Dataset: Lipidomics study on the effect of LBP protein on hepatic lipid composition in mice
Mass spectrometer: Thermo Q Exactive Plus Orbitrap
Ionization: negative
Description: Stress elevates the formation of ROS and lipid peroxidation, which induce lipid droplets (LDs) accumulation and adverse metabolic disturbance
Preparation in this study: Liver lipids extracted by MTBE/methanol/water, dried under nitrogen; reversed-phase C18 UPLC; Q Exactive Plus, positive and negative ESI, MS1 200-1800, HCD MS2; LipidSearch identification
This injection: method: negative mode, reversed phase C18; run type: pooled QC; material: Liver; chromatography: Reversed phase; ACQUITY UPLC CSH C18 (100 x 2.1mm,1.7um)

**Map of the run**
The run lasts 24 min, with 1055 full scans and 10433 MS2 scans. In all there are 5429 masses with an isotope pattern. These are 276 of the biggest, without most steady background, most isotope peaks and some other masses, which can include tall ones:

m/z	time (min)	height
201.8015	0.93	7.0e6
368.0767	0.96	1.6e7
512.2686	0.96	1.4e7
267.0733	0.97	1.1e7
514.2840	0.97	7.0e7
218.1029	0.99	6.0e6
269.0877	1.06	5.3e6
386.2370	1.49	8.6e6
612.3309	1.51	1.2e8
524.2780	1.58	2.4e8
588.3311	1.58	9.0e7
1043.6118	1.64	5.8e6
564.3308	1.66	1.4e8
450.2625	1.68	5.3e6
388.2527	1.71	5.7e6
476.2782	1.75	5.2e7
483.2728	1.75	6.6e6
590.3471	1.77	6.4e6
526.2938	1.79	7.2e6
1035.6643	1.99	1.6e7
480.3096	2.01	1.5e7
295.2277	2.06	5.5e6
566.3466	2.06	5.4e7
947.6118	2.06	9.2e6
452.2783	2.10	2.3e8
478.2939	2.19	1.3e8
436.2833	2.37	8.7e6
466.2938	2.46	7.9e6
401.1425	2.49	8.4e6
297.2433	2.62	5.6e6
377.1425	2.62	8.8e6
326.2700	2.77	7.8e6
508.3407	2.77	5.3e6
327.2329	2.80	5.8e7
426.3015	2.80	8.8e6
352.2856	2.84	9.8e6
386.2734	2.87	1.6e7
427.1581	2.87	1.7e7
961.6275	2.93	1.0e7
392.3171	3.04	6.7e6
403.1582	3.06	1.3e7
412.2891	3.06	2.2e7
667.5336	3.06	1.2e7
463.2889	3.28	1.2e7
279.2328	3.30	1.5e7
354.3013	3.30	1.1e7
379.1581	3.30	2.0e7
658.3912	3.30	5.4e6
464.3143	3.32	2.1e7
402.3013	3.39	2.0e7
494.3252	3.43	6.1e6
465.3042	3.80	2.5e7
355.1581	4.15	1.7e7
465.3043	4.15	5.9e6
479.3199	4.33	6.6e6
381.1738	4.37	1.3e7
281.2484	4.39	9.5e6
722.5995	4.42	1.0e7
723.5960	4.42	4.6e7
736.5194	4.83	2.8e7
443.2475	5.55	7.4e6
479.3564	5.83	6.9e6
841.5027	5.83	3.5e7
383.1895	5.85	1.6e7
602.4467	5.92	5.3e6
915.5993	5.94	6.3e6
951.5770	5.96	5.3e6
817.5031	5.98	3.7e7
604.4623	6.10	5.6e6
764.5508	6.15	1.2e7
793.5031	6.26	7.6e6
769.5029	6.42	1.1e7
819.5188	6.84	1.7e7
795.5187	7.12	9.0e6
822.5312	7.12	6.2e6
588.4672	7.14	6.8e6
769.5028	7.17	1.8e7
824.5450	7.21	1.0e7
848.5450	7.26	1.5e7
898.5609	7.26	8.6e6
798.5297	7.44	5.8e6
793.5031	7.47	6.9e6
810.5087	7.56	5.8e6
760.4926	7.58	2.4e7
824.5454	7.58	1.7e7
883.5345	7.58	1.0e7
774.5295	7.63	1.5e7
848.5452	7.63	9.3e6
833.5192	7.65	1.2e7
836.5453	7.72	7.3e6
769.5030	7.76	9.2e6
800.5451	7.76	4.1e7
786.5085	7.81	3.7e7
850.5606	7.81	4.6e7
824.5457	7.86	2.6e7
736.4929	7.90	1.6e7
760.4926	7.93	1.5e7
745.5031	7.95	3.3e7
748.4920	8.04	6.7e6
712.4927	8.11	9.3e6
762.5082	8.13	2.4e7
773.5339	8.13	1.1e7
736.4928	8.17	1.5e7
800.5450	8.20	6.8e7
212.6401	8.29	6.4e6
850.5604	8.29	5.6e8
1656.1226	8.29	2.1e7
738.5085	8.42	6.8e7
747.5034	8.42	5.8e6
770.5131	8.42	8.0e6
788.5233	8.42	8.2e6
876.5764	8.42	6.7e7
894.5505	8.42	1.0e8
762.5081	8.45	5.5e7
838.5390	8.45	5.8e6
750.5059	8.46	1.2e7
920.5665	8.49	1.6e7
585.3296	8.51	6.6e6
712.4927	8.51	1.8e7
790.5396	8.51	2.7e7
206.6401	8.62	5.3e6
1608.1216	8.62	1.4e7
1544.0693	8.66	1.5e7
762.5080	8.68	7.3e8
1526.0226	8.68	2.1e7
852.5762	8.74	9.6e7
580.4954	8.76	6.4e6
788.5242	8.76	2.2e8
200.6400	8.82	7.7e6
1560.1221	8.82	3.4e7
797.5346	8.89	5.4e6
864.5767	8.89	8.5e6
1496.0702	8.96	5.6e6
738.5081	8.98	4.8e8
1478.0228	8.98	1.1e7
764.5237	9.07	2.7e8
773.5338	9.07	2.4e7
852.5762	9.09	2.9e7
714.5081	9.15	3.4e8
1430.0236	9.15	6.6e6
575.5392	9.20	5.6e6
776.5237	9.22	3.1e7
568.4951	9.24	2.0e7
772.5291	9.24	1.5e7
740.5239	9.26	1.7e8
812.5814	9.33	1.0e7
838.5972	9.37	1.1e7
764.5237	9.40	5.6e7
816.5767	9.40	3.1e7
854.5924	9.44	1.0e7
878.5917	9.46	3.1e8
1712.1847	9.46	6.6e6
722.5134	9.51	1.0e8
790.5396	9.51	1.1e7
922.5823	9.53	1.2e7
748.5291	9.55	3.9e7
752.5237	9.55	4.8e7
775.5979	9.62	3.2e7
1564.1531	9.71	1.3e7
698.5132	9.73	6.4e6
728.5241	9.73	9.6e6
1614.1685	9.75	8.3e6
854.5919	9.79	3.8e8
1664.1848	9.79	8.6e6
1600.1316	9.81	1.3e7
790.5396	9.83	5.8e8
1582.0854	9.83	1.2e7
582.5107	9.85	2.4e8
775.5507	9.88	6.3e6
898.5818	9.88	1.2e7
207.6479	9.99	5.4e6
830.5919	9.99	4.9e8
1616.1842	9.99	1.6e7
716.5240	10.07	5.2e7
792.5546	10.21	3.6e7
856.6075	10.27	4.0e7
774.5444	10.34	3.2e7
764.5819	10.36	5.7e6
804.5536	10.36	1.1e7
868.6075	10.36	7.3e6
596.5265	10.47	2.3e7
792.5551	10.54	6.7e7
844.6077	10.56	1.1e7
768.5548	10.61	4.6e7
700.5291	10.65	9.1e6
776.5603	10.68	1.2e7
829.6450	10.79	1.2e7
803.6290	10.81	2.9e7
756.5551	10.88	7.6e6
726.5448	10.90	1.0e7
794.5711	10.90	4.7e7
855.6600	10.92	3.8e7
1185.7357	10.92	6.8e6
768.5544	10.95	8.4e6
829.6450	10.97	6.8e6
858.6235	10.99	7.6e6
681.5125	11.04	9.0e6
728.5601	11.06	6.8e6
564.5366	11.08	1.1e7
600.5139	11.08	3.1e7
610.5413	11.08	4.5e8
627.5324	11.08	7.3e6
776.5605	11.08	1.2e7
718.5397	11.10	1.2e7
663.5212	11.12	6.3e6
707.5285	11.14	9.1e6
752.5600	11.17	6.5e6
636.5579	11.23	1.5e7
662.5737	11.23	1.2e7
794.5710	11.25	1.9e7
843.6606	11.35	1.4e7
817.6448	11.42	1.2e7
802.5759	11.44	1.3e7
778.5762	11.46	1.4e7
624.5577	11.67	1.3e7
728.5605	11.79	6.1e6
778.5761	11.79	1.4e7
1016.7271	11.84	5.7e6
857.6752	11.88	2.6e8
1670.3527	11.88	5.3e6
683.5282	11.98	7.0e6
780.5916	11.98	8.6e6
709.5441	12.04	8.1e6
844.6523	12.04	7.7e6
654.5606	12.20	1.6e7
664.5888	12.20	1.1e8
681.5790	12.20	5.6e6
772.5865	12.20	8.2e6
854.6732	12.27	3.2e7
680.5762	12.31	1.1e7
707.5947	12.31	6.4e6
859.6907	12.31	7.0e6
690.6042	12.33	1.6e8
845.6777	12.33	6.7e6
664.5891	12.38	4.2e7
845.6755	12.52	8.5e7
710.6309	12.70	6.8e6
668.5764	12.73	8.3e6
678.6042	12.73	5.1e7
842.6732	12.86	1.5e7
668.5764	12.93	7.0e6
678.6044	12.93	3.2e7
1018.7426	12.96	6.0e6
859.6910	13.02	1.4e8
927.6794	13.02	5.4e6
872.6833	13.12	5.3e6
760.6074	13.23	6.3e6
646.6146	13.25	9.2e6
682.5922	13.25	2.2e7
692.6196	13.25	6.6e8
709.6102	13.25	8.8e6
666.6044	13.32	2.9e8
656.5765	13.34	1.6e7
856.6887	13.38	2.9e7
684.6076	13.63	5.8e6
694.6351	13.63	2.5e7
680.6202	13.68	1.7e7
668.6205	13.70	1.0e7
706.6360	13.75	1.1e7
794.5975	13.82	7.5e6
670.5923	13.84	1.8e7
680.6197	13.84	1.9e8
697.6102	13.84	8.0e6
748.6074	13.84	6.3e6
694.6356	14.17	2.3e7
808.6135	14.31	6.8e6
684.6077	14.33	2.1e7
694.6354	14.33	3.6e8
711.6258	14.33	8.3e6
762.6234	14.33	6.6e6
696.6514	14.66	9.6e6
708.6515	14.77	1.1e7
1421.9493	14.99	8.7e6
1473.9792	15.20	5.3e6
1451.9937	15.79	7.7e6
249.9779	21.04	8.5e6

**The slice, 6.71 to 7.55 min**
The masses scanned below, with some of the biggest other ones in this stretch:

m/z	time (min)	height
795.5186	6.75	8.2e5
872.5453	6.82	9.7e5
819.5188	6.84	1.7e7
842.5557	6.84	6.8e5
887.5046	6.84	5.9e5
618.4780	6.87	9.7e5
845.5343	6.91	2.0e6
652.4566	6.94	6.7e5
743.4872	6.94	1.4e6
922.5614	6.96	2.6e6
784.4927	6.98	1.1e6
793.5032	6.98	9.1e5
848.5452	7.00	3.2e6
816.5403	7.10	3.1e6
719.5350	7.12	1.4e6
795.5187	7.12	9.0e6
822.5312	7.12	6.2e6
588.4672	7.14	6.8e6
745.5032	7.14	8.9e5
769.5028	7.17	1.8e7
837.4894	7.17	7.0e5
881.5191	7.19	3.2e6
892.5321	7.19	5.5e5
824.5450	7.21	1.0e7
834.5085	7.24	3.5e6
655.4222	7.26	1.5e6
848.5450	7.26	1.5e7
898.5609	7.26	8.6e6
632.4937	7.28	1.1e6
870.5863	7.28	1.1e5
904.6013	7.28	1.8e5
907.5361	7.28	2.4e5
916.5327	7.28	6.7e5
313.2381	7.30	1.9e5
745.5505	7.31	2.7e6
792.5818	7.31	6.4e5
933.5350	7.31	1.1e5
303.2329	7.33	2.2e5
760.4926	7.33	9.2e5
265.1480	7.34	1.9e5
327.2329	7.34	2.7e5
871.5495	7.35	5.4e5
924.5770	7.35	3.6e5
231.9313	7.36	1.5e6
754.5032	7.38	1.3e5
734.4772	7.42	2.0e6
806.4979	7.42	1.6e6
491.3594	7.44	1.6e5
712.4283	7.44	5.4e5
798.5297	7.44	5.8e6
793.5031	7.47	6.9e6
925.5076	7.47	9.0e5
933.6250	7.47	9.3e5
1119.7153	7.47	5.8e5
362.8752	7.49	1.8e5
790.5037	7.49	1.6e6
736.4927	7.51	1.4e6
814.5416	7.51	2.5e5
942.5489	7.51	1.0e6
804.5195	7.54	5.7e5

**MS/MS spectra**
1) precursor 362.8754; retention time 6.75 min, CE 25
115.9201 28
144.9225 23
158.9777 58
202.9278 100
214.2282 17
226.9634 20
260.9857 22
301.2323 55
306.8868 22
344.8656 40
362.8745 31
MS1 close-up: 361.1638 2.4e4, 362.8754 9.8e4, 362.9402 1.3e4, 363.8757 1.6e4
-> Reads as inorganic or metal-containing ion.

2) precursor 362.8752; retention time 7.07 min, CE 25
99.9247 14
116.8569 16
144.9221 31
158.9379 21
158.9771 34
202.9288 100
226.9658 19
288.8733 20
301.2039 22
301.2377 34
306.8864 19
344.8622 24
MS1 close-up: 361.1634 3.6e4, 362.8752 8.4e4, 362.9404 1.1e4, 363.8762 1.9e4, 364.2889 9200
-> Reads as inorganic or metal-containing ion.

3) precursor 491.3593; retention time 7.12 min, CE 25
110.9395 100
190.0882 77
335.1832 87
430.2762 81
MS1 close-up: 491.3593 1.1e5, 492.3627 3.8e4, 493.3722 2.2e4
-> Tentative composition C26H51O8-. This scan alone may not settle the call. Some main peaks are unassigned, so the spectrum may be mixed.

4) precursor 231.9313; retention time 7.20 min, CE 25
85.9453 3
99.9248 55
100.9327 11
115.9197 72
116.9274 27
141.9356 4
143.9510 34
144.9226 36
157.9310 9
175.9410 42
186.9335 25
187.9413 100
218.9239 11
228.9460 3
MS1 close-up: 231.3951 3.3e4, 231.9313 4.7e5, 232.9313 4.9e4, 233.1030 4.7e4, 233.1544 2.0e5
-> Reads as inorganic or metal-containing ion.

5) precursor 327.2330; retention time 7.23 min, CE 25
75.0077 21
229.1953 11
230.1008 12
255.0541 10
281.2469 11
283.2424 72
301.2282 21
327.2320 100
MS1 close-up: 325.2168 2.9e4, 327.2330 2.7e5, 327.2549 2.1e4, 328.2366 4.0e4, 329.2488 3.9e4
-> Tentative composition C22H31O2-. May be an in-source fragment.
Peaks:
229.1953 = C17H25- (C5H6O2 lost)
283.2424 = C21H31- (CO2 lost)
327.2320 = C22H31O2- precursor

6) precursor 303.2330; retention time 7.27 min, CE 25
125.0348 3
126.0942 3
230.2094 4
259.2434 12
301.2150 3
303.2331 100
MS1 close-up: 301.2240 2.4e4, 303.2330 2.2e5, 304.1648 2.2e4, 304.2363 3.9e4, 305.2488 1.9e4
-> The ion is C20H31O2-. May be an in-source fragment.

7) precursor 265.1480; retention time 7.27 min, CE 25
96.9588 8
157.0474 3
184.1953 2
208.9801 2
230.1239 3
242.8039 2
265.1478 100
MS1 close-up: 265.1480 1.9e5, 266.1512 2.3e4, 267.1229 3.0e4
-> Reads as inorganic or metal-containing ion. This scan alone may not settle the call.

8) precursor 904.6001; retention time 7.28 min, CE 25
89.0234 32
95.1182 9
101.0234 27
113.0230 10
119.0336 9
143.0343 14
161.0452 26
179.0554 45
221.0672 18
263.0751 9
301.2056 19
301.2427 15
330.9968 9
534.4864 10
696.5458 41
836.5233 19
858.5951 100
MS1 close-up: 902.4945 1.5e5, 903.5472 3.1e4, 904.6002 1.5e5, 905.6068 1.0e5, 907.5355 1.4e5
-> The ion is C47H86NO15-. Class: Sphingolipids.
Peaks:
89.0234 = C3H5O3-
101.0234 = C4H5O3-
143.0343 = C6H7O4-
161.0452 = C6H9O5-
179.0554 = C6H11O6-
221.0672 = C8H13O7-
858.5951 = C46H84NO13- (CH2O2 lost)

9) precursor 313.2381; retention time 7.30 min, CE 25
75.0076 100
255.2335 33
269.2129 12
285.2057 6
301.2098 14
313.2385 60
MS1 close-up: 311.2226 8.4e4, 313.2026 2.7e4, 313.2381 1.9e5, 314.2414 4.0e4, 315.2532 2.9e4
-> Likely formula C18H34O4 ([M-H]-, ion C18H33O4-).

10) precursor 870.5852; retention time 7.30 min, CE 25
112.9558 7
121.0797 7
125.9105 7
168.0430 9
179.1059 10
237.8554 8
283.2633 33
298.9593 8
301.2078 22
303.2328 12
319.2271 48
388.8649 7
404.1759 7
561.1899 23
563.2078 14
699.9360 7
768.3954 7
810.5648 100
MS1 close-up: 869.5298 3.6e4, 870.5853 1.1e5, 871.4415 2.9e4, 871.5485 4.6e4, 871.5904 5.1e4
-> Likely the lipid PC 38:4;O (C46H84NO9P, [M+HCOO]-). This scan alone may not settle the call.
Peaks:
168.0430 = C4H11NO4P-
283.2633 = C18H35O2-
303.2328 = C20H31O2-
319.2271 = C20H31O3-
810.5648 = C45H81NO9P- (C2H4O2 lost)

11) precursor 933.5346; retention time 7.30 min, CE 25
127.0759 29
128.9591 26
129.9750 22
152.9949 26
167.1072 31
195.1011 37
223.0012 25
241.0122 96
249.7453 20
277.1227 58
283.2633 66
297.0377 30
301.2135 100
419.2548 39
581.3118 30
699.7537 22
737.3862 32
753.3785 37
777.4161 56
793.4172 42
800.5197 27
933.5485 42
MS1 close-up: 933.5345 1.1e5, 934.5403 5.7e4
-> Tentative composition C47H82O16P-.
Peaks:
127.0759 = C7H11O2-
152.9949 = C3H6O5P-
167.1072 = C10H15O2-
223.0012 = C6H8O7P-
241.0122 = C6H10O8P-
277.1227 = C19H17O2-
283.2633 = C18H35O2-
297.0377 = C9H14O9P-
737.3862 = C35H62O14P-
800.5197 = C43H77O11P-•

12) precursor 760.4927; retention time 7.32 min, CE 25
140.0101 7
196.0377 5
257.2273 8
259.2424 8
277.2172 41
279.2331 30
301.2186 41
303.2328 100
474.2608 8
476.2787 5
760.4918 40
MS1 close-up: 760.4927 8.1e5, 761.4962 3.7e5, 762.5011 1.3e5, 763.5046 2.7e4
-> Level 3: PE 38:7 | C43H72NO8P | [M-H]-. Sum composition; the individual chains are not resolved.
Peaks:
196.0377 = C5H11NO5P-
257.2273 = C19H29-
259.2424 = C19H31-
277.2172 = C18H29O2-
279.2331 = C18H31O2-
303.2328 = C20H31O2-
474.2608 = C23H41NO7P-
476.2787 = C23H43NO7P-
760.4918 = C43H71NO8P- precursor

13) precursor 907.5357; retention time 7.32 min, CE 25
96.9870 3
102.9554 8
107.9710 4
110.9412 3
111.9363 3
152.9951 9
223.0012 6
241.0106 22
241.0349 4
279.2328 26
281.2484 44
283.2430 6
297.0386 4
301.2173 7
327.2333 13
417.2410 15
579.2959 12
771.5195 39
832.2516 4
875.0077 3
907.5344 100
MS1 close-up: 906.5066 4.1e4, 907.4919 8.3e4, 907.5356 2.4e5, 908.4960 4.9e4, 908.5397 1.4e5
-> The fragments point to phosphatidylinositol: PI 18:1_22:6, C49H81O13P, [M-H]-.
Peaks:
152.9951 = C3H6O5P-
223.0012 = C6H8O7P-
241.0349 = C10H9O7-
279.2328 = C18H31O2-
281.2484 = C18H33O2-
283.2430 = C21H31-
297.0386 = C9H14O9P-
301.2173 = C20H29O2-
327.2333 = C22H31O2-
417.2410 = C21H38O6P-
771.5195 = C42H76O10P-
907.5344 = C49H80O13P- precursor

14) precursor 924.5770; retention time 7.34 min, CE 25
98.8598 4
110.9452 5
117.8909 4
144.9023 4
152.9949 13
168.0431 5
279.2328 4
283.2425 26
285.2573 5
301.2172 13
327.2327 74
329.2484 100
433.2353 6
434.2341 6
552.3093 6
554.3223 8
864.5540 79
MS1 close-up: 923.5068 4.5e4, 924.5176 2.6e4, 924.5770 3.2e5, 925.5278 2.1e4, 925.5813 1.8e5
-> Lipid: PC 22:5_22:6 (C52H82NO8P, [M+HCOO]-).
Peaks:
152.9949 = C3H6O5P-
168.0431 = C4H11NO4P-
283.2425 = C21H31-
301.2172 = C20H29O2-
327.2327 = C22H31O2-
329.2484 = C22H33O2-
433.2353 = C21H38O7P-
434.2341 = C27H32NO4-
552.3093 = C29H47NO7P-
864.5540 = C51H79NO8P- (C2H4O2 lost)

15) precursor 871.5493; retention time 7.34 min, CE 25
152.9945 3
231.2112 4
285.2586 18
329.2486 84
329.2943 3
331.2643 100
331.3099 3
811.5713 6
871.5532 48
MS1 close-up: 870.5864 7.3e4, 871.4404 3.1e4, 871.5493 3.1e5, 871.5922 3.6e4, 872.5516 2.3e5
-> The fragments point to phosphatidylglycerol (or its isomer BMP): PG 22:4_22:5, C50H81O10P, [M-H]-.
Peaks:
231.2112 = C17H27-
285.2586 = C21H33-
329.2486 = C22H33O2-
331.2643 = C22H35O2-
871.5532 = C50H80O10P- precursor

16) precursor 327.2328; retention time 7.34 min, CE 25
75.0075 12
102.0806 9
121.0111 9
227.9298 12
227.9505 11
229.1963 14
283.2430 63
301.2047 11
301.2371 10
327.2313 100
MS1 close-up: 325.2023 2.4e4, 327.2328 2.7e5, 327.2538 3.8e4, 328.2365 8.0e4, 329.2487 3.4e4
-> Likely formula C22H32O2 ([M-H]-, ion C22H31O2-). This scan alone may not settle the call.
Peaks:
229.1963 = C17H25- (C5H6O2 lost)
283.2430 = C21H31- (CO2 lost)
327.2313 = C22H31O2- precursor

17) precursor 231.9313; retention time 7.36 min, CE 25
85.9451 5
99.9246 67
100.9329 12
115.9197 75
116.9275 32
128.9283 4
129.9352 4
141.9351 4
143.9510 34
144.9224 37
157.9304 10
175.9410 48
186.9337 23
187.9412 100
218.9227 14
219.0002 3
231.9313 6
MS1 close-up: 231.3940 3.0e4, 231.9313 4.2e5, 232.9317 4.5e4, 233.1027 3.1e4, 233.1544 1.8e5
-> Reads as inorganic or metal-containing ion.

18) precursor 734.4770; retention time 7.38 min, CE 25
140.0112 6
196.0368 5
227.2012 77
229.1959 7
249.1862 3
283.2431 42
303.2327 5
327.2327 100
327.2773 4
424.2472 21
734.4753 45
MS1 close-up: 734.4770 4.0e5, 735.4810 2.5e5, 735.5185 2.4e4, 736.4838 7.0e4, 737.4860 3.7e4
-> PE 14:0_22:6, C41H70NO8P, [M-H]-; phosphatidylethanolamine by its class-specific fragments.
Peaks:
140.0112 = C2H7NO4P-
227.2012 = C14H27O2-
229.1959 = C17H25-
283.2431 = C21H31-
303.2327 = C20H31O2-
327.2327 = C22H31O2-
424.2472 = C19H39NO7P-
734.4753 = C41H69NO8P- precursor

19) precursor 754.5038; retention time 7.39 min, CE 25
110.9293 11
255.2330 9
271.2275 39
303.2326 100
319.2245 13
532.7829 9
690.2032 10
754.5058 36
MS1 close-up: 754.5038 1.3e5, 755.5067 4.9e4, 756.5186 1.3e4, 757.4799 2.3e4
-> Likely formula C41H74NO9P ([M-H]-, ion C41H73NO9P-).
Peaks:
255.2330 = C16H31O2-
271.2275 = C16H31O3-
303.2326 = C20H31O2-
754.5058 = C41H73NO9P- precursor

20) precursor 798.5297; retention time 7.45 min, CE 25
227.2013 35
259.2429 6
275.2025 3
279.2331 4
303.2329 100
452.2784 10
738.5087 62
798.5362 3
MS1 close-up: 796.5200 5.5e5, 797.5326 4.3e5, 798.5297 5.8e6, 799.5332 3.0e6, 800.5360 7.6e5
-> Lipid: PC 14:0_20:4 (C42H76NO8P, [M+HCOO]-).
Peaks:
227.2013 = C14H27O2-
259.2429 = C19H31-
279.2331 = C18H31O2-
303.2329 = C20H31O2-
452.2784 = C21H43NO7P-
738.5087 = C41H73NO8P- (C2H4O2 lost)
798.5362 = C43H77NO10P- precursor

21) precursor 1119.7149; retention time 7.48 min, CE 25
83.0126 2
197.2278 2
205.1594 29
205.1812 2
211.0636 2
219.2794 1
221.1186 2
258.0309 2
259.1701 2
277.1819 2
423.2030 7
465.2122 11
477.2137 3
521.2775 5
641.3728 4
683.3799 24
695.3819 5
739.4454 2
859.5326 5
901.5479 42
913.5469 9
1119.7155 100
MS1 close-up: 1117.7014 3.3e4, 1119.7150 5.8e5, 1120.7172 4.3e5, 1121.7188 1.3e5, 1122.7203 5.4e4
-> Level 3: related to the [M-H]- ion of Antioxidant 1010, CC(C)(C)c1cc(CCC(=O)OCC(COC(=O)CCc2cc(C(C)(C)C)c(O)c(C(C)(C)C)c2)(COC(=O)CCc2cc(C(C)(C)C)c(O)c(C(C)(C)C)c2)COC(=O)CCc2cc(C(C)(C)C)c(O)c(C(C)(C)C)c2)cc(C(C)(C)C)c1O, with -C4H8 (-56.0626 Da). (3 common, 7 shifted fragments) Formula C69H100O12, [M-H]-. The formula is firmer than the structure.
Peaks:
205.1594 = C14H21O-
221.1186 = C13H17O3-
465.2122 = C24H33O9-
683.3799 = C39H55O10-
901.5479 = C54H77O11-
913.5469 = C55H77O11-
1119.7155 = C69H99O12- precursor

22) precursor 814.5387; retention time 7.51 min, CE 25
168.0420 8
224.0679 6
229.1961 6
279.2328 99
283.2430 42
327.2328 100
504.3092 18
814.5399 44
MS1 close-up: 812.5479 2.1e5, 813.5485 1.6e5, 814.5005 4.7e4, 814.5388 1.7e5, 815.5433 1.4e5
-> The ion is C47H77NO8P-. Class: Glycerophospholipids.
Peaks:
168.0420 = C4H11NO4P-
229.1961 = C17H25-
279.2328 = C18H31O2-
283.2430 = C21H31-
327.2328 = C22H31O2-
504.3092 = C25H47NO7P-
814.5399 = C47H77NO8P- precursor

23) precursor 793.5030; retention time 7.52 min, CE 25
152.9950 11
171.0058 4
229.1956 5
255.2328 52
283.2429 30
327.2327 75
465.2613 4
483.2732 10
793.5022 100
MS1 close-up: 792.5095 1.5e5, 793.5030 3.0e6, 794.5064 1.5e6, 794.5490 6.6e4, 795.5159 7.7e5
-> Lipid: PG 16:0_22:6 (C44H75O10P, [M-H]-).
Peaks:
152.9950 = C3H6O5P-
171.0058 = C3H8O6P-
229.1956 = C17H25-
255.2328 = C16H31O2-
283.2429 = C21H31-
327.2327 = C22H31O2-
465.2613 = C22H42O8P-
483.2732 = C22H44O9P-
793.5022 = C44H74O10P- precursor

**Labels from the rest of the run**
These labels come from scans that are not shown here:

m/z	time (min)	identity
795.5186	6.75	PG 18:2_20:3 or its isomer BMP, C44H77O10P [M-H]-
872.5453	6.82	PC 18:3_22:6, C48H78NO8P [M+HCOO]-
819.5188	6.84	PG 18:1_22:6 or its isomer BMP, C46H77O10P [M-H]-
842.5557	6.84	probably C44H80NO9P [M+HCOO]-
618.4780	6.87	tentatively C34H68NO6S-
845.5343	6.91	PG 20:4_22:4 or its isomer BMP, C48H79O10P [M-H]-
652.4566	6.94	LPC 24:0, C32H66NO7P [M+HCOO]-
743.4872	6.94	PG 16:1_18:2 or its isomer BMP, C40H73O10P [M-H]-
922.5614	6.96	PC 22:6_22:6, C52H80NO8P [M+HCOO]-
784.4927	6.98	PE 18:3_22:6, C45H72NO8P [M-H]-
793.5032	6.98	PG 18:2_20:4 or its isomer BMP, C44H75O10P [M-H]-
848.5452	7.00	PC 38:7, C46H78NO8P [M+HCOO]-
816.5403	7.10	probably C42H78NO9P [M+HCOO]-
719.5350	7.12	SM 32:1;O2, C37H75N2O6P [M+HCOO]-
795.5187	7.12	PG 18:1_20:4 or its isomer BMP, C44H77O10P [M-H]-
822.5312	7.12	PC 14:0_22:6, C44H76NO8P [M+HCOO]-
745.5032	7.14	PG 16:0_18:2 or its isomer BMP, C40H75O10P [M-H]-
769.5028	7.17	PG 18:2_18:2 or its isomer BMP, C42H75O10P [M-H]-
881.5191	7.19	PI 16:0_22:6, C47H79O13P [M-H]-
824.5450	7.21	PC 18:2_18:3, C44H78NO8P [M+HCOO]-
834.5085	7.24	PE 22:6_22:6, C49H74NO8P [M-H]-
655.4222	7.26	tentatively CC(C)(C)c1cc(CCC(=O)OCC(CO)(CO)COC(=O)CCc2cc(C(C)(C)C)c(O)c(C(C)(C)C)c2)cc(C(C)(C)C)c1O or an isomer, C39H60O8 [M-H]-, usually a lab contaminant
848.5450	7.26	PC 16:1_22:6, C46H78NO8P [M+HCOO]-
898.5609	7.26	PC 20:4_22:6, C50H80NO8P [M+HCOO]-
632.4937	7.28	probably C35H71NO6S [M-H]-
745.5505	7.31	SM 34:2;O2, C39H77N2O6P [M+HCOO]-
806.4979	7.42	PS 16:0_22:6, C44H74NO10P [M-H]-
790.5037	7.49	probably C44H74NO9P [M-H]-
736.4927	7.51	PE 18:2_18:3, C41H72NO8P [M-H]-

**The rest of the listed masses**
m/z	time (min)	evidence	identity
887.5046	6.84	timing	probably [M-H+HCOONa]- of the molecule that gives 819.5188 (PG 18:1_22:6 or its isomer BMP)
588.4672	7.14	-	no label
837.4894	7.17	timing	probably [M-H+HCOONa]- of the molecule that gives 769.5028 (PG 18:2_18:2 or its isomer BMP)
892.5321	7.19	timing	probably [M+HCOO+HCOONa]- of the molecule that gives 824.5450 (PC 18:2_18:3)
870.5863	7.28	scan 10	likely PC 38:4;O, C46H84NO9P [M+HCOO]-
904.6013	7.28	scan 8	C47H86NO15-
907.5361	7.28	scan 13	PI 18:1_22:6, C49H81O13P [M-H]-
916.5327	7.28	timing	probably [M+HCOO+HCOONa]- of the molecule that gives 848.5450 (PC 16:1_22:6)
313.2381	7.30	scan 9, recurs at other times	probably C18H34O4 [M-H]- (perhaps background, or a peak's tail)
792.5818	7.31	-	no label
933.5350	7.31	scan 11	tentatively C47H82O16P-
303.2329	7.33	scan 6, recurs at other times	probably C20H31O2- (perhaps background, or a peak's tail)
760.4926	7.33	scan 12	PE 38:7, C43H72NO8P [M-H]-
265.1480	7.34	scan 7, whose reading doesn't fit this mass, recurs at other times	no label (perhaps background, or a peak's tail)
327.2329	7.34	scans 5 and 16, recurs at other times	probably C22H32O2 [M-H]- (perhaps background, or a peak's tail)
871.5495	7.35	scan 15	PG 22:4_22:5 or its isomer BMP, C50H81O10P [M-H]-
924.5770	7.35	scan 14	PC 22:5_22:6, C52H82NO8P [M+HCOO]-
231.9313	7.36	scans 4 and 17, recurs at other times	probably an inorganic or metal-containing ion (perhaps background, or a peak's tail)
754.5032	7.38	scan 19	probably C41H74NO9P [M-H]-
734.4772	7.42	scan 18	PE 14:0_22:6, C41H70NO8P [M-H]-
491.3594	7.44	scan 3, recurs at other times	tentatively C26H51O8- (the spectrum may be mixed) (perhaps background, or a peak's tail)
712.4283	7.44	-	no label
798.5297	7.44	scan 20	PC 14:0_20:4, C42H76NO8P [M+HCOO]-
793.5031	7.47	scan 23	PG 16:0_22:6 or its isomer BMP, C44H75O10P [M-H]-
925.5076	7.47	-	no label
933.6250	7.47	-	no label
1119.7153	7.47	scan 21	probably C69H100O12 [M-H]-
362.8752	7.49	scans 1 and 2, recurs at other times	probably an inorganic or metal-containing ion (perhaps background, or a peak's tail)
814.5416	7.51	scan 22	C47H77NO8P-
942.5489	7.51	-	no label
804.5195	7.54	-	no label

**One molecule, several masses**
- At 6.84 min, 2 masses probably come from one molecule, PG 18:1_22:6 or its isomer BMP (C46H77O10P): 819.5188 [M-H]- and 887.5046 [M-H+HCOONa]-.
- At 7.17 min, 2 masses probably come from one molecule, PG 18:2_18:2 or its isomer BMP (C42H75O10P): 769.5028 [M-H]- and 837.4894 [M-H+HCOONa]-.
- At 7.21 min, 2 masses probably come from one molecule, PC 18:2_18:3 (C44H78NO8P): 824.5450 [M+HCOO]- and 892.5321 [M+HCOO+HCOONa]-.
- At 7.26 min, 2 masses probably come from one molecule, PC 16:1_22:6 (C46H78NO8P): 848.5450 [M+HCOO]- and 916.5327 [M+HCOO+HCOONa]-.